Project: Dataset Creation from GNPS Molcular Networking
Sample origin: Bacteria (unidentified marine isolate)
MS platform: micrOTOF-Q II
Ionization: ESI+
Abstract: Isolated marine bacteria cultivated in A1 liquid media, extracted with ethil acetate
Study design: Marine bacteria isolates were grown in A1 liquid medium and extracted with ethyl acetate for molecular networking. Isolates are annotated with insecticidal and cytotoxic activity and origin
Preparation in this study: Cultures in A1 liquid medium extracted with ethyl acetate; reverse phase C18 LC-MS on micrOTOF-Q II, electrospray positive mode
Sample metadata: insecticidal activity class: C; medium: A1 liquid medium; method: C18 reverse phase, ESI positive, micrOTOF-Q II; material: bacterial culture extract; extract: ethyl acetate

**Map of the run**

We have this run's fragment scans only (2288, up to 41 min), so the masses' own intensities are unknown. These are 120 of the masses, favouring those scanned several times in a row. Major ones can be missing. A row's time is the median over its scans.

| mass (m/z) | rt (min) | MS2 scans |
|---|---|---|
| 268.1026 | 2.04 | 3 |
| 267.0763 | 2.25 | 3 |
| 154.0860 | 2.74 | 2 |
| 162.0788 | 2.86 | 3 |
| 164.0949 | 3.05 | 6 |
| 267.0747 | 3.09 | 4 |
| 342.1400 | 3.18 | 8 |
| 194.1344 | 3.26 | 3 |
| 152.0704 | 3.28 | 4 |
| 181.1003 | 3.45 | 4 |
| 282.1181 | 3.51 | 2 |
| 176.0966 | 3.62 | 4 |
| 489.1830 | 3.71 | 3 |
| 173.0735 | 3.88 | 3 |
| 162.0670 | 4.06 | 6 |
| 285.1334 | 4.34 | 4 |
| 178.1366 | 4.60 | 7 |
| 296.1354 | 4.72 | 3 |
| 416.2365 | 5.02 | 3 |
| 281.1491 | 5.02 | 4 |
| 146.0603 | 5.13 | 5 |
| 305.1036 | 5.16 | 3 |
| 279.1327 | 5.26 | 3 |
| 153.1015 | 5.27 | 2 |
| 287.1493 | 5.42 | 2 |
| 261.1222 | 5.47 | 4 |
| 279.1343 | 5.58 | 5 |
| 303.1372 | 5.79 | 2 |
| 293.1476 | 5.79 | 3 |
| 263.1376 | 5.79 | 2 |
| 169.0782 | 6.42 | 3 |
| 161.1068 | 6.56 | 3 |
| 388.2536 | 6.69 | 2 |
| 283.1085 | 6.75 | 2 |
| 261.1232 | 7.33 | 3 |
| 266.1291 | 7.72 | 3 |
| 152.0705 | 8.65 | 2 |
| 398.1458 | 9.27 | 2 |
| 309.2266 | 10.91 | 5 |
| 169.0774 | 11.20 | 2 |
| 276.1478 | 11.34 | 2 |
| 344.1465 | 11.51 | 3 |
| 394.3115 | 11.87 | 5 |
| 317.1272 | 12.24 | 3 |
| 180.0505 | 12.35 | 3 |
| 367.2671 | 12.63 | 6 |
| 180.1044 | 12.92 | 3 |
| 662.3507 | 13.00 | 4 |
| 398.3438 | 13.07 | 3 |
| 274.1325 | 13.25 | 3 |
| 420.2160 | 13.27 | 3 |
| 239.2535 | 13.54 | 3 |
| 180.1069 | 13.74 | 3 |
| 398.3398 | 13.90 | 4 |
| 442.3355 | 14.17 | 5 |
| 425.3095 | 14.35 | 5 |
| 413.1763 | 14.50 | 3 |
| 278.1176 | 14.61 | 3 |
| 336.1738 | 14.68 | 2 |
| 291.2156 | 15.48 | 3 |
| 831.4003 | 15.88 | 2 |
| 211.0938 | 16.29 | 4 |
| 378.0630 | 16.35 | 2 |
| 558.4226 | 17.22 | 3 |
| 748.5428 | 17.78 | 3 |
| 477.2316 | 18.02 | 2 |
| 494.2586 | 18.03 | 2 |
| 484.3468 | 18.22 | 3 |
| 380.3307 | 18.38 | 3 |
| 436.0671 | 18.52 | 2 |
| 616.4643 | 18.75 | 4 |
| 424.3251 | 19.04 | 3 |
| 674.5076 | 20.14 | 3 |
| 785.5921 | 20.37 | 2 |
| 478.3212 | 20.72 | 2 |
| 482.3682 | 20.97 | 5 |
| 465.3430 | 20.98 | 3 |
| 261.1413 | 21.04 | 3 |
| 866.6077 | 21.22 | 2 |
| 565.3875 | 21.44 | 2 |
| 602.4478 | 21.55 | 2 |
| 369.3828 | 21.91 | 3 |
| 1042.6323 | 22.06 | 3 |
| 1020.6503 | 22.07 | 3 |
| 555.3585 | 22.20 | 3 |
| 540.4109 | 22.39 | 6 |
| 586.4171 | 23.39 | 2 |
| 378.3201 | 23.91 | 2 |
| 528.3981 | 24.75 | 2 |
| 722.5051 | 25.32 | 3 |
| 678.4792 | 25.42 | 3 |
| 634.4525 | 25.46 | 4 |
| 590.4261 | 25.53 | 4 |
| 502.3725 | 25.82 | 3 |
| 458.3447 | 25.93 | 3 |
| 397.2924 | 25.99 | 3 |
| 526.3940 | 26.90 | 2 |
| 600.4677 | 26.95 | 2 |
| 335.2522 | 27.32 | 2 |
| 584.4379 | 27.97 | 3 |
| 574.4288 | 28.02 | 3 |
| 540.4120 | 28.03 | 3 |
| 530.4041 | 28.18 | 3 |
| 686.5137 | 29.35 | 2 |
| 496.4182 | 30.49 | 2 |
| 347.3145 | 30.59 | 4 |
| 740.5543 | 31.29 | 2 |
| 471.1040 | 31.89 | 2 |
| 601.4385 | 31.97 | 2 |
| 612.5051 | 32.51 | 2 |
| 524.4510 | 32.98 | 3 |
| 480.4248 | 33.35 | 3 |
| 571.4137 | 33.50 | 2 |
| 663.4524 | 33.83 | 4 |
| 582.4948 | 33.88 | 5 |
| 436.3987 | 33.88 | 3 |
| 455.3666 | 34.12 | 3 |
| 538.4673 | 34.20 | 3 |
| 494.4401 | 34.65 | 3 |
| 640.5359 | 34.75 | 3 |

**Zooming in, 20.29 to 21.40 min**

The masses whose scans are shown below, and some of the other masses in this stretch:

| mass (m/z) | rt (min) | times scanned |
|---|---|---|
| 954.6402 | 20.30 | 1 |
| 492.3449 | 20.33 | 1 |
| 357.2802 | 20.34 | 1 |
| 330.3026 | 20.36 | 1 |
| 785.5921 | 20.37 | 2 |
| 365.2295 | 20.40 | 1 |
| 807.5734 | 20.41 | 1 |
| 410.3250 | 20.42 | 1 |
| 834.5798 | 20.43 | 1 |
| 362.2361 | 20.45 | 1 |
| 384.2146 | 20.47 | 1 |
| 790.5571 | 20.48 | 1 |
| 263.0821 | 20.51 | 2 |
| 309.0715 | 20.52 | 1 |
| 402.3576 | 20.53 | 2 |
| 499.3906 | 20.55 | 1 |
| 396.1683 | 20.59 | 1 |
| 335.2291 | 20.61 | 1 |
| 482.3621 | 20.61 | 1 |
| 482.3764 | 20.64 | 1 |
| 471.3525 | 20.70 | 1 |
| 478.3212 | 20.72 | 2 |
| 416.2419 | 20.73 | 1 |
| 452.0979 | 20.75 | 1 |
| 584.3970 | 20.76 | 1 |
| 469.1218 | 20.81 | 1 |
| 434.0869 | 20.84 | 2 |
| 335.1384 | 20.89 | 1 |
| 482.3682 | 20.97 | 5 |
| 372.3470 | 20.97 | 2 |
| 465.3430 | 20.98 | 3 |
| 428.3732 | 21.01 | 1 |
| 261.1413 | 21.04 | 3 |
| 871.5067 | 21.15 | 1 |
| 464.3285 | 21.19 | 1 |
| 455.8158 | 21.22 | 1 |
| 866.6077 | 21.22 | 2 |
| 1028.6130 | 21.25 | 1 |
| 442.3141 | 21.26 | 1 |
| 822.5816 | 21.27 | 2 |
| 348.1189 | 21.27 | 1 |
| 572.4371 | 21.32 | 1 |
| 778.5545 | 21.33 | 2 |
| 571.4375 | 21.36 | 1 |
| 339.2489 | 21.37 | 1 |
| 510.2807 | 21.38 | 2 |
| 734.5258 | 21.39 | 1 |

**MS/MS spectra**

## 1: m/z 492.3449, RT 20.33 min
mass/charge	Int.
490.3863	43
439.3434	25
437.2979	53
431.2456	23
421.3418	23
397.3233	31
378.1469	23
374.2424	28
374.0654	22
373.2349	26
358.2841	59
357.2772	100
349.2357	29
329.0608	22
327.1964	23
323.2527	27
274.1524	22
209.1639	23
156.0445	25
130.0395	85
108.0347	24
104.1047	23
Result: Fragments with one fitting formula: 104.1047 C5H14NO+. Often a marker: 104.1047 (choline); isomers are possible. Formula candidates: C25H51NO6P+ 0.30.

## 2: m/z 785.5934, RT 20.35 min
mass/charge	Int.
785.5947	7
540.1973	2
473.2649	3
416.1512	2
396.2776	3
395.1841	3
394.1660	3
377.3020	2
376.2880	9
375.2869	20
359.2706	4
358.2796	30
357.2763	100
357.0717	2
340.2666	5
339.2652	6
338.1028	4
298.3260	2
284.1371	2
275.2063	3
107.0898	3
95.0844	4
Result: Ion formula C48H81O8+; adduct and structure open. Estimated probability 0.98.
Peaks:
m/z 339.2652 C24H35O+
m/z 357.2763 C24H37O2+
m/z 375.2869 C24H39O3+
m/z 785.5947 precursor

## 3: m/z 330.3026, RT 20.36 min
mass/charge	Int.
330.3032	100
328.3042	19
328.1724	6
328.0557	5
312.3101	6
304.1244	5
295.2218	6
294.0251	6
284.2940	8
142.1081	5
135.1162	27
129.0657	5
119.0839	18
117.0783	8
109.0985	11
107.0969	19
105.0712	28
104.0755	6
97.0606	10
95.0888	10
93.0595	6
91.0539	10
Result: Mass differences fit CH2O2 to 284.2940.

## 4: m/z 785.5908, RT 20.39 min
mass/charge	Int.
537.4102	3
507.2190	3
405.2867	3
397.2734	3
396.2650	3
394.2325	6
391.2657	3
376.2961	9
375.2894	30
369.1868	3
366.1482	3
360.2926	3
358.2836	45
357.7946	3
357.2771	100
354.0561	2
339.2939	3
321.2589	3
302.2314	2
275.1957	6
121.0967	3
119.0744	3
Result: Ion formula C48H81O8+; adduct and structure open. Estimated probability 1.00.
Peaks:
m/z 357.2771 C24H37O2+
m/z 375.2894 C24H39O3+

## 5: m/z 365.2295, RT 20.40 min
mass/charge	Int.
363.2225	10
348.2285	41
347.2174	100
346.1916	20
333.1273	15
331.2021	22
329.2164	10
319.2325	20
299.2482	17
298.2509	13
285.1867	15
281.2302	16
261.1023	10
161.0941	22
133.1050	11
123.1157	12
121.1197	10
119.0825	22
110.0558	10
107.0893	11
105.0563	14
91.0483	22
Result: Best ion formula, uncertain: C21H33O5+. This scan alone may not settle the call.

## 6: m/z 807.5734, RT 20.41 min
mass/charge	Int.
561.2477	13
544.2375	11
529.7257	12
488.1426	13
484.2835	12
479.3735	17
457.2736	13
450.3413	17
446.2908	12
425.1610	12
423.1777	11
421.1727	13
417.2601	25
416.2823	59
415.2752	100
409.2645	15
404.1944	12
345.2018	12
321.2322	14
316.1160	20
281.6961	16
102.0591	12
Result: Ion formula C48H80NaO8+; adduct and structure open. This scan alone may not settle the call. Estimated probability 0.92.
Peaks:
m/z 409.2645 C25H38NaO3+
m/z 415.2752 C24H40NaO4+
Chance of each structure for C24H40O4 [2M+Na]+:
ChenoDeoxyCholic acid, CC(CCC(=O)O)C1CCC2C3C(O)CC4CC(O)CCC4(C)C3CCC12C: 15%
Hyodeoxycholic acid, CC(CCC(=O)O)C1CCC2C3CC(O)C4CC(O)CCC4(C)C3CCC12C: 7%
CC(CCC(=O)O)C1CCC2C3CCC4CC(O)CCC4(C)C3C(O)CC12C: 5%
1beta,3alpha-Dihydroxy-5beta-cholan-24-oic Acid, CC(CCC(=O)O)C1CCC2C3CCC4CC(O)CC(O)C4(C)C3CCC12C: 3%
none of these: 70%

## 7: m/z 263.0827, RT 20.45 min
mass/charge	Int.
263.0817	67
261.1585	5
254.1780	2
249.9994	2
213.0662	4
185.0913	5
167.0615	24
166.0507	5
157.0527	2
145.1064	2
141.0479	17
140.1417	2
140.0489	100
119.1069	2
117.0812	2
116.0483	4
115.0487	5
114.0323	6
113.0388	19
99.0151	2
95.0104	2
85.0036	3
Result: Formula candidates: C13H15N2O2S+ 0.08.

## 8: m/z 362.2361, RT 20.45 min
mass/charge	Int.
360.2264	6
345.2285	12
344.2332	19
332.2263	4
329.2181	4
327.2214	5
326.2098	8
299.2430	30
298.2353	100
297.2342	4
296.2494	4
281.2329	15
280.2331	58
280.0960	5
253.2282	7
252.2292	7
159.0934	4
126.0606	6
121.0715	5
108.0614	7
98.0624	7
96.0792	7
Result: Ion C18H36NO4S+, likely [M+H]+ of C18H35NO4S; structure open. This scan alone may not settle the call. Estimated probability 0.89.
Peaks:
m/z 96.0792 C6H10N+
m/z 252.2292 C16H30NO+ loss of C2H6O3S
m/z 298.2353 C17H32NO3+ loss of CH4OS
m/z 326.2098 C18H32NO2S+ loss of 2 H2O
Chance of each structure for C18H35NO4S [M+H]+:
C[S+]([O-])CCCNC(=O)CCCCCCCCCCCCC(=O)O (in silico): 11%
none of these: 89%

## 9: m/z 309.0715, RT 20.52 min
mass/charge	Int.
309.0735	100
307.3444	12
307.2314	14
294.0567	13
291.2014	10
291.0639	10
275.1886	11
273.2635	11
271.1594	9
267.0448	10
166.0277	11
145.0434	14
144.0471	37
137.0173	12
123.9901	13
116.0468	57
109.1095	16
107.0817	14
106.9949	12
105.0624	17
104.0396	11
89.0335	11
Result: Formula candidates: C14H11F2N2O4+ 0.63. Top candidate: [M+H]+ of C14H10F2N2O4. If C14H11F2N2O4+: assigned ions: 267.0448 C13H9F2O4+, 137.0173 C8H3F2+, 106.9949 C3HF2O2+, 89.0335 C2H5N2O2+.

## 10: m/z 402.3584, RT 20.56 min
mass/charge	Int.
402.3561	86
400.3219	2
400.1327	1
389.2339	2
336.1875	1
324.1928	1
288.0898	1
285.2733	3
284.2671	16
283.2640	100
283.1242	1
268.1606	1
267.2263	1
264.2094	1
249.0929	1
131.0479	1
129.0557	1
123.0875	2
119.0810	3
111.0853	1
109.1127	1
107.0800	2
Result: Tentatively 2-hexadecanoyloxyethyl-bis(2-hydroxyethyl)-methylazanium, CCCCCCCCCCCCCCCC(=O)OCC[N+](C)(CCO)CCO or a related isomer (C23H48NO4, [M]+). This scan alone may not settle the call. Estimated probability 0.58.
Peaks:
m/z 283.2640 C18H35O2+ loss of C5H13NO2
m/z 402.3561 precursor

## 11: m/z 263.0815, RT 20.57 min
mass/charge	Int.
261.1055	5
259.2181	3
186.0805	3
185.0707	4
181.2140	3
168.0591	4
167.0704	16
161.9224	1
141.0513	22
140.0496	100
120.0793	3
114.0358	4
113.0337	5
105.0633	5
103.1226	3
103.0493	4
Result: Formula candidates: C8H15N4O4S+ 0.09.

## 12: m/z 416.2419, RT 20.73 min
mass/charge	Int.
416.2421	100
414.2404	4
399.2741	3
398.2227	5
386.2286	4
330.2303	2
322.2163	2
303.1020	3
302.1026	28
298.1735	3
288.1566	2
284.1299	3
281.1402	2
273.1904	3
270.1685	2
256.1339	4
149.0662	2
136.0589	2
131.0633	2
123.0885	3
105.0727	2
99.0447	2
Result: Mass differences fit CH2O to 386.2286.

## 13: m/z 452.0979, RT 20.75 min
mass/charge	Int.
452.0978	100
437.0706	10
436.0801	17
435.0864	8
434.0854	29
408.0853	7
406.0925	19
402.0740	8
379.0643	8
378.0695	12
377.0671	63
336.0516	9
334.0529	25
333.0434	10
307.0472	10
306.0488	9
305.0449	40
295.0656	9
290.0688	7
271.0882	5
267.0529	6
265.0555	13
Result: Mass differences fit H2O to 434.0854, CH2O2 to 406.0925, C2H5NO2 to 377.0671. Formula candidates: C23H18NO9+ 0.60. Top candidate: [M+H]+ of C23H17NO9. If C23H18NO9+: fragment formulas: 434.0854 C23H16NO8+, 406.0925 C22H16NO7+, 377.0671 C21H13O7+, 336.0516 C18H10NO6+, 334.0529 C15H12NO8+.

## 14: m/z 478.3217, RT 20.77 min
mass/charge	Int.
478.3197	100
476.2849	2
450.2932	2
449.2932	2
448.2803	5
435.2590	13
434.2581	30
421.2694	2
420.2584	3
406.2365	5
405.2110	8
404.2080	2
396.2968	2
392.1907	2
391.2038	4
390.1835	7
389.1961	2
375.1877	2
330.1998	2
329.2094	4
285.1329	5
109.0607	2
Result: Ion C33H40N3+, likely [M+H]+ of C33H39N3; structure open. Estimated probability 0.81.
Peaks:
m/z 434.2581 C30H32N3+ loss of C3H8
m/z 449.2932 C32H37N2+ loss of CH3N
m/z 450.2932 C31H36N3+ loss of C2H4
m/z 478.3197 precursor
Chance of each structure:
CCN=C1C=CC(=C(c2ccc(N(CC)CC)cc2)c2ccc(N(CC)CC)cc2)c2ccccc21 as [M+H]+: 38%
cascade blue, CCNc1cc(C(=C2C=CC(=[N+](CC)CC)C=C2)c2ccc(N(CC)CC)cc2)cc2ccccc12 as [M]+: 18%
none of these: 44%

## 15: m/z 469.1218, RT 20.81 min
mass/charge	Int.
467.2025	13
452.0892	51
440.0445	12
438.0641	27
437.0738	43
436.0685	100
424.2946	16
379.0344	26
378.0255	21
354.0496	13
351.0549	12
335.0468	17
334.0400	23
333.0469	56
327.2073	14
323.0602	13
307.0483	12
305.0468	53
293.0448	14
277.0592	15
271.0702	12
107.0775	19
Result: Mass differences fit NH3 to 452.0892, C6H10O4 to 323.0602.

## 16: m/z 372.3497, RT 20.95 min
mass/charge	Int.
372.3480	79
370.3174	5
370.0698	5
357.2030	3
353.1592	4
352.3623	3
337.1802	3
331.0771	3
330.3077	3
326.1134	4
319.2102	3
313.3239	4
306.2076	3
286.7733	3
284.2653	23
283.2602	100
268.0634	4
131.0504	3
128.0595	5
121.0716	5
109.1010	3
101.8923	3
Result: Best ion formula, uncertain: C22H46NO3+. Estimated probability 0.58.
Peaks:
m/z 283.2602 C18H35O2+ loss of C4H11NO
m/z 372.3480 precursor

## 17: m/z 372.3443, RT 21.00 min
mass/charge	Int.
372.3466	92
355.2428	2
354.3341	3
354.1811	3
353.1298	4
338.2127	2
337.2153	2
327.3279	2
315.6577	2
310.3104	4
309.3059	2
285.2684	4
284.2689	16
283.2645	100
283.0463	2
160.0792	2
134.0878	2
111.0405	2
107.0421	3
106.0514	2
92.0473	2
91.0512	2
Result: Ion formula C22H46NO3+; adduct and structure open. Estimated probability 0.98.
Peaks:
m/z 283.2645 C18H35O2+ loss of C4H11NO
m/z 372.3466 precursor

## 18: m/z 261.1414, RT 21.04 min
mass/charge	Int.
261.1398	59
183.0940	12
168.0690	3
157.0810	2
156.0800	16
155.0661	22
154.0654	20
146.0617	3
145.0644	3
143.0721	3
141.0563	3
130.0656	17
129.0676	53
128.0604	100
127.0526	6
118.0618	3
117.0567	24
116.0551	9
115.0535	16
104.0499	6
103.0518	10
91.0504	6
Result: Tentatively 2,5-dibenzylpyrazine, c1ccc(Cc2cnc(Cc3ccccc3)cn2)cc1 or a related isomer (C18H16N2, [M+H]+). Estimated probability 0.55.
Peaks:
m/z 103.0518 C8H7+ loss of C10H10N2
m/z 104.0499 C7H6N+ loss of C11H11N
m/z 115.0535 C9H7+ loss of C9H10N2
m/z 127.0526 C10H7+ loss of C8H10N2
m/z 129.0676 C10H9+ loss of C8H8N2
m/z 154.0654 C11H8N+ loss of C7H9N
m/z 156.0800 C11H10N+ loss of C7H7N
m/z 261.1398 precursor
Chance of each structure for C18H16N2 [M+H]+:
2,5-dibenzylpyrazine, c1ccc(Cc2cnc(Cc3ccccc3)cn2)cc1: 35%
4,6-dibenzylpyrimidine, c1ccc(Cc2cc(Cc3ccccc3)ncn2)cc1: 4%
none of these: 61%

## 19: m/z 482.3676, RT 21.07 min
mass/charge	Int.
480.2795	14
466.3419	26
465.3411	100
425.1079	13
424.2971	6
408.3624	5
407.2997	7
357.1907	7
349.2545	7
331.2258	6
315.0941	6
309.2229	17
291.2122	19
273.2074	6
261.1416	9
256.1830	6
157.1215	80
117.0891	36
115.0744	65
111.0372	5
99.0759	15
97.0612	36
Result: Mass differences fit NH3 to 465.3411.

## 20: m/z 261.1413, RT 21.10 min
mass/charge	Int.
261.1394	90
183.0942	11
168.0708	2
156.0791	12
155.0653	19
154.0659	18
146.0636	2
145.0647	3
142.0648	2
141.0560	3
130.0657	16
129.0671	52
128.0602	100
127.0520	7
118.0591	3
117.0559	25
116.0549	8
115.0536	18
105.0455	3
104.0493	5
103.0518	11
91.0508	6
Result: Tentatively 2,5-dibenzylpyrazine, c1ccc(Cc2cnc(Cc3ccccc3)cn2)cc1 or a related isomer (C18H16N2, [M+H]+). Estimated probability 0.55.
Peaks:
m/z 103.0518 C8H7+ loss of C10H10N2
m/z 104.0493 C7H6N+ loss of C11H11N
m/z 115.0536 C9H7+ loss of C9H10N2
m/z 127.0520 C10H7+ loss of C8H10N2
m/z 154.0659 C11H8N+ loss of C7H9N
m/z 156.0791 C11H10N+ loss of C7H7N
m/z 261.1394 precursor
Chance of each structure for C18H16N2 [M+H]+:
2,5-dibenzylpyrazine, c1ccc(Cc2cnc(Cc3ccccc3)cn2)cc1: 35%
4,6-dibenzylpyrimidine, c1ccc(Cc2cc(Cc3ccccc3)ncn2)cc1: 4%
none of these: 61%

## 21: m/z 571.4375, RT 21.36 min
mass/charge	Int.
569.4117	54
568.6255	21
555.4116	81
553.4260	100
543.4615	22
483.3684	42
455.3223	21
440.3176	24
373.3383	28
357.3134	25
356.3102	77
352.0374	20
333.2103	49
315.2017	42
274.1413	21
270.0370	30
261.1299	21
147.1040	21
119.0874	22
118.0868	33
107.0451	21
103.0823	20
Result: Mass differences fit H2O to 553.4260. Fragments with one fitting formula: 118.0868 C5H12NO2+.

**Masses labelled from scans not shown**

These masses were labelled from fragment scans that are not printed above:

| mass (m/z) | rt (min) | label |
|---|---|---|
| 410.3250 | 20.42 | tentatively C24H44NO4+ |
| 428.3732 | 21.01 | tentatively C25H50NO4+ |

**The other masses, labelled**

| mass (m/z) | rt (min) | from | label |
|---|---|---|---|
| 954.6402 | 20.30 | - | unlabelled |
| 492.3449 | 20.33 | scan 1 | unlabelled |
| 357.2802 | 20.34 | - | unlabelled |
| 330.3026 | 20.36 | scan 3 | unlabelled |
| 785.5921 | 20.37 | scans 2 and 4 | C48H81O8+ |
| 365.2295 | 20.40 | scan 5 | tentatively C21H33O5+ |
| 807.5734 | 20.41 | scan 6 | probably C48H80NaO8+ |
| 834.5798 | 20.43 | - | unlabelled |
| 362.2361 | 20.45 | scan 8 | probably C18H35NO4S [M+H]+ |
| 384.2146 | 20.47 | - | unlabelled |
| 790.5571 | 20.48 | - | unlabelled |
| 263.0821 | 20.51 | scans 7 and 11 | unlabelled |
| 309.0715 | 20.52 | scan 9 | unlabelled |
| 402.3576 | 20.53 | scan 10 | tentatively 2-hexadecanoyloxyethyl-bis(2-hydroxyethyl)-methylazanium or an isomer, C23H48NO4 [M]+, usually a lab contaminant |
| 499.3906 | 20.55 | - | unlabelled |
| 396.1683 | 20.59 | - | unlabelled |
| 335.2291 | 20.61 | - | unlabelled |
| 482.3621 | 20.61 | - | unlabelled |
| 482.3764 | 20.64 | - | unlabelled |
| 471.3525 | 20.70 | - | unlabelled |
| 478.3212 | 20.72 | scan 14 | probably C33H39N3 [M+H]+ |
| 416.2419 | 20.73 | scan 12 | unlabelled |
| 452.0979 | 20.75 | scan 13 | unlabelled |
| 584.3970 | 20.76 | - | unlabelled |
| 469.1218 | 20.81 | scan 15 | unlabelled |
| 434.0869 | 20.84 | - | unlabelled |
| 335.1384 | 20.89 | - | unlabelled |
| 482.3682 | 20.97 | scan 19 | unlabelled |
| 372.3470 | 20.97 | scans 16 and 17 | tentatively C22H46NO3+ |
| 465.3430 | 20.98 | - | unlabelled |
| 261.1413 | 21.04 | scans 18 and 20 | tentatively 2,5-dibenzylpyrazine or an isomer, C18H16N2 [M+H]+ |
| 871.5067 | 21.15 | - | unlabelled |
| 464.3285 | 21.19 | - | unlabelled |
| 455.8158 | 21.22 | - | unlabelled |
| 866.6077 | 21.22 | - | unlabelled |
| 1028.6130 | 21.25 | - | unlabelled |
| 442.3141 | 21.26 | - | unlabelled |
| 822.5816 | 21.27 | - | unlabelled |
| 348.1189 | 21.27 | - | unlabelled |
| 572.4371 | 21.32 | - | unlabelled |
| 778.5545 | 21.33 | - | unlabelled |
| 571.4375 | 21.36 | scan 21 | unlabelled |
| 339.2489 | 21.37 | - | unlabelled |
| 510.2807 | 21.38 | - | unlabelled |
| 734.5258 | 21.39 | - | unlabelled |